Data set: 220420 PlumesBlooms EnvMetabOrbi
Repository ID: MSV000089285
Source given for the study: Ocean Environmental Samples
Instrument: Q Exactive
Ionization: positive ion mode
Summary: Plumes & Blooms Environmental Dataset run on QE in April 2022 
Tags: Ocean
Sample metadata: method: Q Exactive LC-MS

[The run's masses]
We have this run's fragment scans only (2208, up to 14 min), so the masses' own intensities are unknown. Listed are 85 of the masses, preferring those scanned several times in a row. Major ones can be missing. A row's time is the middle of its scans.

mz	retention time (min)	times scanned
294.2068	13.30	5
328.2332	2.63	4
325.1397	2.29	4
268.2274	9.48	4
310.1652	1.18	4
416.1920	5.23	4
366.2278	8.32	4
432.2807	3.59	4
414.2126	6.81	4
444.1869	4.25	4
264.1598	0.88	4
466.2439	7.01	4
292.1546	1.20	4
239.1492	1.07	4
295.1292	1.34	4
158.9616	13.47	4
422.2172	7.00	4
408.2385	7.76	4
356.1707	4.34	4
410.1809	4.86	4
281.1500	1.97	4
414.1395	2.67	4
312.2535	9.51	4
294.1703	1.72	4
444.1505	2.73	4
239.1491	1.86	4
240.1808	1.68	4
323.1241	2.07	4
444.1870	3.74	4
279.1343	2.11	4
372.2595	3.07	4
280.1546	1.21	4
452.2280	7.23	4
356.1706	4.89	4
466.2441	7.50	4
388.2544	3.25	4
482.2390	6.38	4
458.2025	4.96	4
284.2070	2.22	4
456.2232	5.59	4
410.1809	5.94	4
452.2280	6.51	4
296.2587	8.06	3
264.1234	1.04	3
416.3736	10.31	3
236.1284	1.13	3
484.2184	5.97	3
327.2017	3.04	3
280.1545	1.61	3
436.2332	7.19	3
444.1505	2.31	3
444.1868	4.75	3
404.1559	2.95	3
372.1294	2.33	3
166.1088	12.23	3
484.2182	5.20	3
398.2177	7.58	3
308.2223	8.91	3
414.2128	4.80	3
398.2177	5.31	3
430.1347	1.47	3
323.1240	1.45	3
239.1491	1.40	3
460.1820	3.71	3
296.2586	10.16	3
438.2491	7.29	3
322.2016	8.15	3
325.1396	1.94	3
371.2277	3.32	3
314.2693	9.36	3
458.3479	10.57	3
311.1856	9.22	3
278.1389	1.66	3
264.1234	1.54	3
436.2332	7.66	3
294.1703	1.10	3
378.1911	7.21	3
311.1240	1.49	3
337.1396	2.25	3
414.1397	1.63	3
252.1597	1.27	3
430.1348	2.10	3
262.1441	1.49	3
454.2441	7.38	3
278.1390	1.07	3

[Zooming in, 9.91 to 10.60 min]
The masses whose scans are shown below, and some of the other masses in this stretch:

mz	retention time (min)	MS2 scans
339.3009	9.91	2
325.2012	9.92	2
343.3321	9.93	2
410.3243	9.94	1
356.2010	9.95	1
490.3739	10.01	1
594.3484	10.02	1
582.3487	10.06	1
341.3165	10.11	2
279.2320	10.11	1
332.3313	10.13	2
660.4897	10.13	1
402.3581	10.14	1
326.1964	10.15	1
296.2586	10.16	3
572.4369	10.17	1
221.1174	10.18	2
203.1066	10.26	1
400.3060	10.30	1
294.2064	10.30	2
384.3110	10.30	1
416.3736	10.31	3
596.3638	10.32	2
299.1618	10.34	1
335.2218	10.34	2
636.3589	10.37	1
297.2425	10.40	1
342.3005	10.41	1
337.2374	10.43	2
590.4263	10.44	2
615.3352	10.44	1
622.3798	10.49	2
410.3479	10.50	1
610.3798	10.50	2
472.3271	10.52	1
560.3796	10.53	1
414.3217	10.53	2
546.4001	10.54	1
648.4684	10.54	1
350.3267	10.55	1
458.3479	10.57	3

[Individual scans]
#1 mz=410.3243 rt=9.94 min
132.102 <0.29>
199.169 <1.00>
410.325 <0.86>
Ion C22H45NNaO4+, likely [M+Na]+ of C22H45NO4; structure open. This ion alone may not settle the call. (p = 0.92).
Peaks: 410.325: C22H45NNaO4+ precursor; 199.169: C12H23O2+; 132.102: C6H14NO2+

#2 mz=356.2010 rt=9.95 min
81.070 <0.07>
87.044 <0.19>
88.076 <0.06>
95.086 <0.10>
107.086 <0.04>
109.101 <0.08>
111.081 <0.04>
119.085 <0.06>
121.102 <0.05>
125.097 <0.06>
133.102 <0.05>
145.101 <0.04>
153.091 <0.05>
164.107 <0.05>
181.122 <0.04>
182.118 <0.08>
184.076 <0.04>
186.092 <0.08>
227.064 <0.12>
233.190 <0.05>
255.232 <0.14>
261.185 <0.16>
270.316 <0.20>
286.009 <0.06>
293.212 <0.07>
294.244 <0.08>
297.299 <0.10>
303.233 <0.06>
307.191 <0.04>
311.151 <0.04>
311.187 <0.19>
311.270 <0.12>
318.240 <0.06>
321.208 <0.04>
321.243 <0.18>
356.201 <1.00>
Fragments with one fitting formula: 164.107 C10H14NO+, 153.091 C9H13O2+, 145.101 C11H13+, 133.102 C10H13+, 125.097 C8H13O+, 121.102 C9H13+, 119.085 C9H11+, 111.081 C7H11O+, 109.101 C8H13+, 107.086 C8H11+, 95.086 C7H11+, 88.076 C4H10NO+, 87.044 C4H7O2+, 81.070 C6H9+. No confident formula. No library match.

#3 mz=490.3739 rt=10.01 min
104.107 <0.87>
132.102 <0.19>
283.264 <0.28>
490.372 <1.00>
Composition C26H52NO7+; not identified further. (p = 0.99).
Peaks: 490.372: C26H52NO7+ precursor; 283.264: C18H35O2+; 132.102: C6H14NO2+; 104.107: C5H14NO+

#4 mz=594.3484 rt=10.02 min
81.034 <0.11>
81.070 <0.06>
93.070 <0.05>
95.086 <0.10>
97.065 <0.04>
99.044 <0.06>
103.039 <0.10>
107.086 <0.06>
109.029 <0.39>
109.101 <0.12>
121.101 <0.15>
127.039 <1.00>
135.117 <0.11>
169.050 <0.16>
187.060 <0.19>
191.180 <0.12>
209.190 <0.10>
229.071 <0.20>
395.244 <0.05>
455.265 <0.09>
Ion C28H52NO12+, likely [M+NH4]+ of C28H48O12; structure open. (p = 0.99).
Peaks: 229.071: C10H13O6+; 209.190: C14H25O+; 191.180: C14H23+; 187.060: C8H11O5+; 169.050: C8H9O4+; 135.117: C10H15+; 127.039: C6H7O3+; 121.101: C9H13+; 109.101: C8H13+; 109.029: C6H5O2+; 107.086: C8H11+; 103.039: C4H7O3+; 99.044: C5H7O2+; 97.065: C6H9O+; 95.086: C7H11+; 93.070: C7H9+; 81.070: C6H9+; 81.034: C5H5O+

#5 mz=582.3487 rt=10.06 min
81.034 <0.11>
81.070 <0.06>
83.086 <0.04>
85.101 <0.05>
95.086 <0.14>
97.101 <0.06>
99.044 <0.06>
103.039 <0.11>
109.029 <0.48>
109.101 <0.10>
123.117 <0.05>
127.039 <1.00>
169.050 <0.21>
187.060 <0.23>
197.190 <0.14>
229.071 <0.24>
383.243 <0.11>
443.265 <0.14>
Ion C27H52NO12+, likely [M+NH4]+ of C27H48O12; structure open. (p = 0.99).
Peaks: 229.071: C10H13O6+; 197.190: C13H25O+; 187.060: C8H11O5+; 169.050: C8H9O4+; 127.039: C6H7O3+; 123.117: C9H15+; 109.101: C8H13+; 109.029: C6H5O2+; 103.039: C4H7O3+; 99.044: C5H7O2+; 97.101: C7H13+; 95.086: C7H11+; 85.101: C6H13+; 83.086: C6H11+; 81.070: C6H9+; 81.034: C5H5O+

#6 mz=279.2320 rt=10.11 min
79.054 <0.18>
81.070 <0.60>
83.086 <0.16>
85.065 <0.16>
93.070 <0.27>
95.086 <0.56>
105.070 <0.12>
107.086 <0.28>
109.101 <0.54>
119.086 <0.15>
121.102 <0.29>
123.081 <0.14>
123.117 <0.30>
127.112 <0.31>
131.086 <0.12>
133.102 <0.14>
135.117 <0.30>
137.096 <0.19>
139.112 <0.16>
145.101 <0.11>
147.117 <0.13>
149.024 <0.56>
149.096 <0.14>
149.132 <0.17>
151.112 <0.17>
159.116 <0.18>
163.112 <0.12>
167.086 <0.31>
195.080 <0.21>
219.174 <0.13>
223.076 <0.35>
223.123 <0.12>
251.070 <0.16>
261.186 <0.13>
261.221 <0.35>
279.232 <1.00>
Composition C18H31O2+; not identified further. (p = 1.00).
Peaks: 279.232: C18H31O2+ precursor; 261.221: C18H29O+ (H2O lost); 219.174: C15H23O+ (C3H8O lost); 163.112: C11H15O+; 151.112: C10H15O+; 149.132: C11H17+; 149.096: C10H13O+; 147.117: C11H15+; 145.101: C11H13+; 139.112: C9H15O+; 137.096: C9H13O+; 135.117: C10H15+; 133.102: C10H13+; 131.086: C10H11+; 127.112: C8H15O+; 123.117: C9H15+; 123.081: C8H11O+; 121.102: C9H13+; 119.086: C9H11+; 109.101: C8H13+; 107.086: C8H11+; 105.070: C8H9+; 95.086: C7H11+; 93.070: C7H9+; 85.065: C5H9O+; 83.086: C6H11+; 81.070: C6H9+; 79.054: C6H7+

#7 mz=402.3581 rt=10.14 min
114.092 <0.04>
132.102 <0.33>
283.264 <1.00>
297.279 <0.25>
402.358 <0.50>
Tentative composition C23H48NO4+. (p = 0.68).
Peaks: 402.358: C23H48NO4+ precursor; 297.279: C19H37O2+; 283.264: C18H35O2+; 132.102: C6H14NO2+; 114.092: C6H12NO+

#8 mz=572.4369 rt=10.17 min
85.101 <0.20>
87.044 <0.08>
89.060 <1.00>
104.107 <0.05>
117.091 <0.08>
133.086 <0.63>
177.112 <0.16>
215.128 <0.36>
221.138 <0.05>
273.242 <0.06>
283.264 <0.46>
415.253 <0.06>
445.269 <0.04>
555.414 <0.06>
Ion C28H62NO10+, likely [M+NH4]+ of C28H58O10; structure open. (p = 0.96).
Peaks: 415.253: C18H39O10+; 283.264: C18H35O2+; 221.138: C10H21O5+; 215.128: C11H19O4+; 177.112: C8H17O4+; 133.086: C6H13O3+; 117.091: C6H13O2+; 89.060: C4H9O2+; 87.044: C4H7O2+; 85.101: C6H13+
Chance of each structure for C28H58O10 [M+NH4]+: 49% CCCCCCCCCCOCCOCCOCCOCCOCCOCCOCCOCCOCCO; 4% CC(C)CCCCCCCOCCOCCOCCOCCOCCOCCOCCOCCOCCO; 47% something else

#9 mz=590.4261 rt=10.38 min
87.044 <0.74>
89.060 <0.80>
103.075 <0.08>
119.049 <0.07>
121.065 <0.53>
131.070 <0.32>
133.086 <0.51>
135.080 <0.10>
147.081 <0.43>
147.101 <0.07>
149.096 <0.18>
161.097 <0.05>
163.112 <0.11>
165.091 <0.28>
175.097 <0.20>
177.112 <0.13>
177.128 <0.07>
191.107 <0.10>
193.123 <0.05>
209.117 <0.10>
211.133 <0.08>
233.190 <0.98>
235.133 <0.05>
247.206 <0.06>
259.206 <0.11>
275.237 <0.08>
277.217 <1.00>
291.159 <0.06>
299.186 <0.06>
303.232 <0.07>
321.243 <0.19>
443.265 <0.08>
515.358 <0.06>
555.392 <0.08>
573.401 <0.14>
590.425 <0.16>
Ion C31H60NO9+, likely [M+NH4]+ of C31H56O9; structure open. (p = 0.99).
Peaks: 590.425: C31H60NO9+ precursor; 573.401: C31H57O9+ (NH3 lost); 515.358: C28H51O8+ (C3H9NO lost); 321.243: C20H33O3+; 303.232: C20H31O2+; 299.186: C16H27O5+; 291.159: C17H23O4+; 277.217: C18H29O2+; 275.237: C19H31O+; 259.206: C18H27O+; 247.206: C17H27O+; 235.133: C14H19O3+; 233.190: C16H25O+; 211.133: C12H19O3+; 209.117: C12H17O3+; 193.123: C12H17O2+; 191.107: C12H15O2+; 177.128: C12H17O+; 175.097: C8H15O4+; 165.091: C10H13O2+; 163.112: C11H15O+; 161.097: C11H13O+; 149.096: C10H13O+; 147.101: C7H15O3+; 147.081: C10H11O+; 135.080: C9H11O+; 131.070: C6H11O3+; 121.065: C8H9O+; 119.049: C8H7O+; 103.075: C5H11O2+; 87.044: C4H7O2+

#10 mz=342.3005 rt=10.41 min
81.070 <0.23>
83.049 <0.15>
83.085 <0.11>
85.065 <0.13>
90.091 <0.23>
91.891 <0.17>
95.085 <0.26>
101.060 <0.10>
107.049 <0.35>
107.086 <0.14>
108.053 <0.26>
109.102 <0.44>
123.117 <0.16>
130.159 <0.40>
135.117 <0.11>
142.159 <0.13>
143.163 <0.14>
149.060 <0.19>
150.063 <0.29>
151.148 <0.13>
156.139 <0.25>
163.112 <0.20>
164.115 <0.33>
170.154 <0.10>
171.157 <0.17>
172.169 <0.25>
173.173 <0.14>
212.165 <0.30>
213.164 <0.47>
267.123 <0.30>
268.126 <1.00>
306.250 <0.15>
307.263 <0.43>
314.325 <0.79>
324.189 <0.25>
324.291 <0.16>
Tentative composition C20H40NO3+.

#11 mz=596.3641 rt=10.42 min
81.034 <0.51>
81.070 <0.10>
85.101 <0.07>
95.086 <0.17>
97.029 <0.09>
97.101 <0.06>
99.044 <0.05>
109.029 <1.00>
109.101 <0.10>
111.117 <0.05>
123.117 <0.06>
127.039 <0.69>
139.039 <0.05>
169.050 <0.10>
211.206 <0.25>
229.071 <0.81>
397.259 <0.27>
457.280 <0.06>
Ion C28H54NO12+, likely [M+NH4]+ of C28H50O12; structure open. (p = 0.99).
Peaks: 229.071: C10H13O6+; 211.206: C14H27O+; 169.050: C8H9O4+; 139.039: C7H7O3+; 127.039: C6H7O3+; 123.117: C9H15+; 111.117: C8H15+; 109.101: C8H13+; 109.029: C6H5O2+; 99.044: C5H7O2+; 97.101: C7H13+; 97.029: C5H5O2+; 95.086: C7H11+; 85.101: C6H13+; 81.070: C6H9+; 81.034: C5H5O+
Chance of each structure for C28H50O12 [M+NH4]+: 7% Ustilipid F3, CCCCCCCCCCCCCC(=O)OC1C(OC(C)=O)C(CO)OC(OCC(O)C(O)CO)C1OC(C)=O; 3% CCCCCCCCCCCCCC(=O)OC1C(O)C(COC(C)=O)OC(OCC(O)C(O)CO)C1OC(C)=O (in silico); 90% something else

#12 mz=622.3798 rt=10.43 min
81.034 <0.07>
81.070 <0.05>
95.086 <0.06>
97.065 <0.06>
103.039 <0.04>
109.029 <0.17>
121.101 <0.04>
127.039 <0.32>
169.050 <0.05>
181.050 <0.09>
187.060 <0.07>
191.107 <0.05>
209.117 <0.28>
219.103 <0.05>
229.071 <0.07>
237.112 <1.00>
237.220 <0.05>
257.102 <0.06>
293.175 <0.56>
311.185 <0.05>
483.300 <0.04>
Ion C30H56NO12+, likely [M+NH4]+ of C30H52O12; structure open. A better scan would help confirm this. (p = 0.91).
Peaks: 311.185: C17H27O5+; 293.175: C17H25O4+; 257.102: C12H17O6+; 237.112: C13H17O4+; 229.071: C10H13O6+; 219.103: C13H15O3+; 209.117: C12H17O3+; 191.107: C12H15O2+; 187.060: C8H11O5+; 181.050: C9H9O4+; 169.050: C8H9O4+; 127.039: C6H7O3+; 121.101: C9H13+; 109.029: C6H5O2+; 103.039: C4H7O3+; 97.065: C6H9O+; 95.086: C7H11+; 81.070: C6H9+; 81.034: C5H5O+

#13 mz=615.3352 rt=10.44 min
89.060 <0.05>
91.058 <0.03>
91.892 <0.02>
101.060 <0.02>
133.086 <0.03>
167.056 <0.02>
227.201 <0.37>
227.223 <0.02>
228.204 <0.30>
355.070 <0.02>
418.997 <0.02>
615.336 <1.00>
Ion C29H52NaO12+, likely [M+Na]+ of C29H52O12; structure open. This ion alone may not settle the call. (p = 0.90).
Peaks: 615.336: C29H52NaO12+ precursor; 227.201: C14H27O2+; 167.056: C5H11O6+; 133.086: C6H13O3+; 101.060: C5H9O2+; 89.060: C4H9O2+

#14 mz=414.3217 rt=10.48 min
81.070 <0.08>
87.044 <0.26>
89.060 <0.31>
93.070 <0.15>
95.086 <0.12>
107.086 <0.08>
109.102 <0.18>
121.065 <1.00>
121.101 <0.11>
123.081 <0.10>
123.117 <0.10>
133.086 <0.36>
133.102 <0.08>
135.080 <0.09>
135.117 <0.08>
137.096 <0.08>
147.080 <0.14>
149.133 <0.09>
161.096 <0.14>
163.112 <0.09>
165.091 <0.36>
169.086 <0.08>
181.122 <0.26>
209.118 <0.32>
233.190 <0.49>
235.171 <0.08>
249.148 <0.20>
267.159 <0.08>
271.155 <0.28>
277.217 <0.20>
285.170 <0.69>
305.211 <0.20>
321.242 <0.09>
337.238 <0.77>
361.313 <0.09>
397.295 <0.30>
Composition C23H44NO5+; not identified further. (p = 1.00). Class: Benzene and substituted derivatives.
Peaks: 397.295: C23H41O5+ (NH3 lost); 337.238: C20H33O4+; 321.242: C20H33O3+; 285.170: C15H25O5+; 271.155: C14H23O5+; 209.118: C12H17O3+; 181.122: C11H17O2+; 169.086: C9H13O3+; 165.091: C10H13O2+; 163.112: C11H15O+; 161.096: C11H13O+; 149.133: C11H17+; 147.080: C10H11O+; 137.096: C9H13O+; 135.117: C10H15+; 135.080: C9H11O+; 133.102: C10H13+; 123.117: C9H15+; 123.081: C8H11O+; 121.101: C9H13+; 121.065: C8H9O+; 109.102: C8H13+; 107.086: C8H11+; 95.086: C7H11+; 93.070: C7H9+; 87.044: C4H7O2+; 81.070: C6H9+

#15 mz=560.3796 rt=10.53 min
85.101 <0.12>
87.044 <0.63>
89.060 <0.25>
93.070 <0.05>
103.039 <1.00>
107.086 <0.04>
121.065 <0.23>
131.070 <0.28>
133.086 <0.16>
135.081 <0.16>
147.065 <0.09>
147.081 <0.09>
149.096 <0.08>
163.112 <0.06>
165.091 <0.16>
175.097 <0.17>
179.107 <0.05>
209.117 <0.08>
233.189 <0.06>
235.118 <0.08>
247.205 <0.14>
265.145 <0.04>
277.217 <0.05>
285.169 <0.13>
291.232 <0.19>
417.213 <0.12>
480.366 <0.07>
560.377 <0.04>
Tentatively CCCCCCCCCc1ccc(OCCOCCOCCOCCOCCOCCOCC(=O)O)cc1 or a related isomer (C29H50O9, [M+NH4]+). (p = 0.52).
Peaks: 560.377: C29H54NO9+ precursor; 417.213: C20H33O9+; 291.232: C19H31O2+; 277.217: C18H29O2+; 247.205: C17H27O+; 235.118: C10H19O6+; 233.189: C16H25O+; 209.117: C12H17O3+; 179.107: C11H15O2+; 175.097: C8H15O4+; 165.091: C10H13O2+; 163.112: C11H15O+; 149.096: C10H13O+; 147.081: C10H11O+; 147.065: C6H11O4+; 135.081: C9H11O+; 133.086: C6H13O3+; 131.070: C6H11O3+; 121.065: C8H9O+; 107.086: C8H11+; 103.039: C4H7O3+; 93.070: C7H9+; 89.060: C4H9O2+; 87.044: C4H7O2+; 85.101: C6H13+
Chance of each structure for C29H50O9 [M+NH4]+: 36% CCCCCCCCCc1ccc(OCCOCCOCCOCCOCCOCCOCC(=O)O)cc1; 8% CCC(C)CCC(CC)c1ccc(OCCOCCOCCOCCOCCOCCOCC(=O)O)cc1; 56% something else

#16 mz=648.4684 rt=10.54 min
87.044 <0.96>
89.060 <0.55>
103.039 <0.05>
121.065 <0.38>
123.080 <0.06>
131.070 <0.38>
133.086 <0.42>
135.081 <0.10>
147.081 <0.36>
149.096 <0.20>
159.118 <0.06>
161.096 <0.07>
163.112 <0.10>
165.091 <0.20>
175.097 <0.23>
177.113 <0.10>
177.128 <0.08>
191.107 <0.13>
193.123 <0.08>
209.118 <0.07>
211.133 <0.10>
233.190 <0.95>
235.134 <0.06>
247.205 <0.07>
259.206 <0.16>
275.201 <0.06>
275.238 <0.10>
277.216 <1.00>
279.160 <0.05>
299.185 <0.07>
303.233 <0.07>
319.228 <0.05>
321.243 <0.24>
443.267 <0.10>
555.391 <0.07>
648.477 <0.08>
Ion C34H66NO10+, likely [M+NH4]+ of C34H62O10; structure open. (p = 0.92).
Peaks: 648.477: C34H66NO10+ precursor; 555.391: C31H55O8+; 321.243: C20H33O3+; 319.228: C20H31O3+; 303.233: C20H31O2+; 279.160: C16H23O4+; 277.216: C18H29O2+; 275.238: C19H31O+; 275.201: C18H27O2+; 259.206: C18H27O+; 235.134: C14H19O3+; 233.190: C16H25O+; 211.133: C12H19O3+; 209.118: C12H17O3+; 193.123: C12H17O2+; 191.107: C12H15O2+; 177.128: C12H17O+; 175.097: C8H15O4+; 165.091: C10H13O2+; 163.112: C11H15O+; 161.096: C11H13O+; 159.118: C12H15+; 149.096: C10H13O+; 147.081: C10H11O+; 135.081: C9H11O+; 131.070: C6H11O3+; 123.080: C8H11O+; 121.065: C8H9O+; 103.039: C4H7O3+; 87.044: C4H7O2+

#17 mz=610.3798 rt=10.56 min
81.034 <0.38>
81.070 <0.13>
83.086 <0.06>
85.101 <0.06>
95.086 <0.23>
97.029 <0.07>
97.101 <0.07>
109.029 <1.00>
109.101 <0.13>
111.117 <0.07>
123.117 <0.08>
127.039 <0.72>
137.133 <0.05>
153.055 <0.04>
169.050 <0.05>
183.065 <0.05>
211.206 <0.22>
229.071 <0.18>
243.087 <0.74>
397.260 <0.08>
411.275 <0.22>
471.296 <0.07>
Comes out with scan 13, and the two masses fit one molecule, C29H52O12, as [M+Na]+ there and [M+NH4]+ here. The ion is then C29H56NO12+.
Peaks: 243.087: C11H15O6+; 229.071: C10H13O6+; 211.206: C14H27O+; 183.065: C9H11O4+; 169.050: C8H9O4+; 153.055: C8H9O3+; 137.133: C10H17+; 127.039: C6H7O3+; 123.117: C9H15+; 111.117: C8H15+; 109.101: C8H13+; 109.029: C6H5O2+; 97.101: C7H13+; 97.029: C5H5O2+; 95.086: C7H11+; 85.101: C6H13+; 83.086: C6H11+; 81.070: C6H9+; 81.034: C5H5O+

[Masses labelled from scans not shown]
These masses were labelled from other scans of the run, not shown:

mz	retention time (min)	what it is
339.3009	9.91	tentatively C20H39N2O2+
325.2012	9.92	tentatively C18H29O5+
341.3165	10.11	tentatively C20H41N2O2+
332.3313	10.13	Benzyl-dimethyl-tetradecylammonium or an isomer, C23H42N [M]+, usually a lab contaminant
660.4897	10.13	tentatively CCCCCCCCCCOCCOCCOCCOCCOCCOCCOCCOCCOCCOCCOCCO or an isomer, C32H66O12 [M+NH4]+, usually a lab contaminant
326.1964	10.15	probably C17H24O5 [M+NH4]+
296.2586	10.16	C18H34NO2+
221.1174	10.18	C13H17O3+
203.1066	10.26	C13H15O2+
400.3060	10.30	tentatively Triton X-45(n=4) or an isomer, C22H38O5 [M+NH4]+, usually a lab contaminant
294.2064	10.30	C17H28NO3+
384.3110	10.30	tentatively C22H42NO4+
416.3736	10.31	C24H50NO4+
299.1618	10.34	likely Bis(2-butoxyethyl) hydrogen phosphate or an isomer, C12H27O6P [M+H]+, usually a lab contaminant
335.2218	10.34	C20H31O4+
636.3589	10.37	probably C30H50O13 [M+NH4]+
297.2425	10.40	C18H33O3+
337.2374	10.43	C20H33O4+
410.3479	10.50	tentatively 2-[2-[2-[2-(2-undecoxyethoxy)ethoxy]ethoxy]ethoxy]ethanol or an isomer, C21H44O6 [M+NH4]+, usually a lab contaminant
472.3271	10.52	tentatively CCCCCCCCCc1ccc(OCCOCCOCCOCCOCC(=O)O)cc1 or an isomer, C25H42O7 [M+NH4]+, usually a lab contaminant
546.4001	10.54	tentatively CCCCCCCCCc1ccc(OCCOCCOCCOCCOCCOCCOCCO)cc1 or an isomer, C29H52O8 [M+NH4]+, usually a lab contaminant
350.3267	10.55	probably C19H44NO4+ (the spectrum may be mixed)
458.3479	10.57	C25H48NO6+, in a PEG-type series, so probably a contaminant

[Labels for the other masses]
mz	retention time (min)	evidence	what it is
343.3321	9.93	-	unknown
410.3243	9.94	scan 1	probably C22H45NO4 [M+Na]+
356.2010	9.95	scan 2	unknown
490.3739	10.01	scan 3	C26H52NO7+
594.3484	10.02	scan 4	probably C28H48O12 [M+NH4]+
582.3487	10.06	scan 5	probably C27H48O12 [M+NH4]+
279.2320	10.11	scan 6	C18H31O2+
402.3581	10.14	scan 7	tentatively C23H48NO4+
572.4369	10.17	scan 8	probably C28H58O10 [M+NH4]+, in a PEG-type series, so probably a contaminant
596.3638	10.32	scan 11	probably C28H50O12 [M+NH4]+
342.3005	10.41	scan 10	tentatively C20H40NO3+
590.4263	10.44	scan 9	probably C31H56O9 [M+NH4]+, in a PEG-type series, so probably a contaminant
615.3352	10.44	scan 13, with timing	probably [M+Na]+ of the molecule that gives 610.3798 (C29H52O12)
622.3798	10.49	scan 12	probably C30H52O12 [M+NH4]+
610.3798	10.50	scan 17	probably C29H52O12 [M+NH4]+
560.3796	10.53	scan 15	tentatively CCCCCCCCCc1ccc(OCCOCCOCCOCCOCCOCCOCC(=O)O)cc1 or an isomer, C29H50O9 [M+NH4]+, usually a lab contaminant
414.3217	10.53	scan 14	C23H44NO5+, in a PEG-type series, so probably a contaminant
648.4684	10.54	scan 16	probably C34H62O10 [M+NH4]+, in a PEG-type series, so probably a contaminant

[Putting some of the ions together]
- At 10.50 min, 2 masses probably come from one molecule, C29H52O12: 610.3798 [M+NH4]+ and 615.3352 [M+Na]+.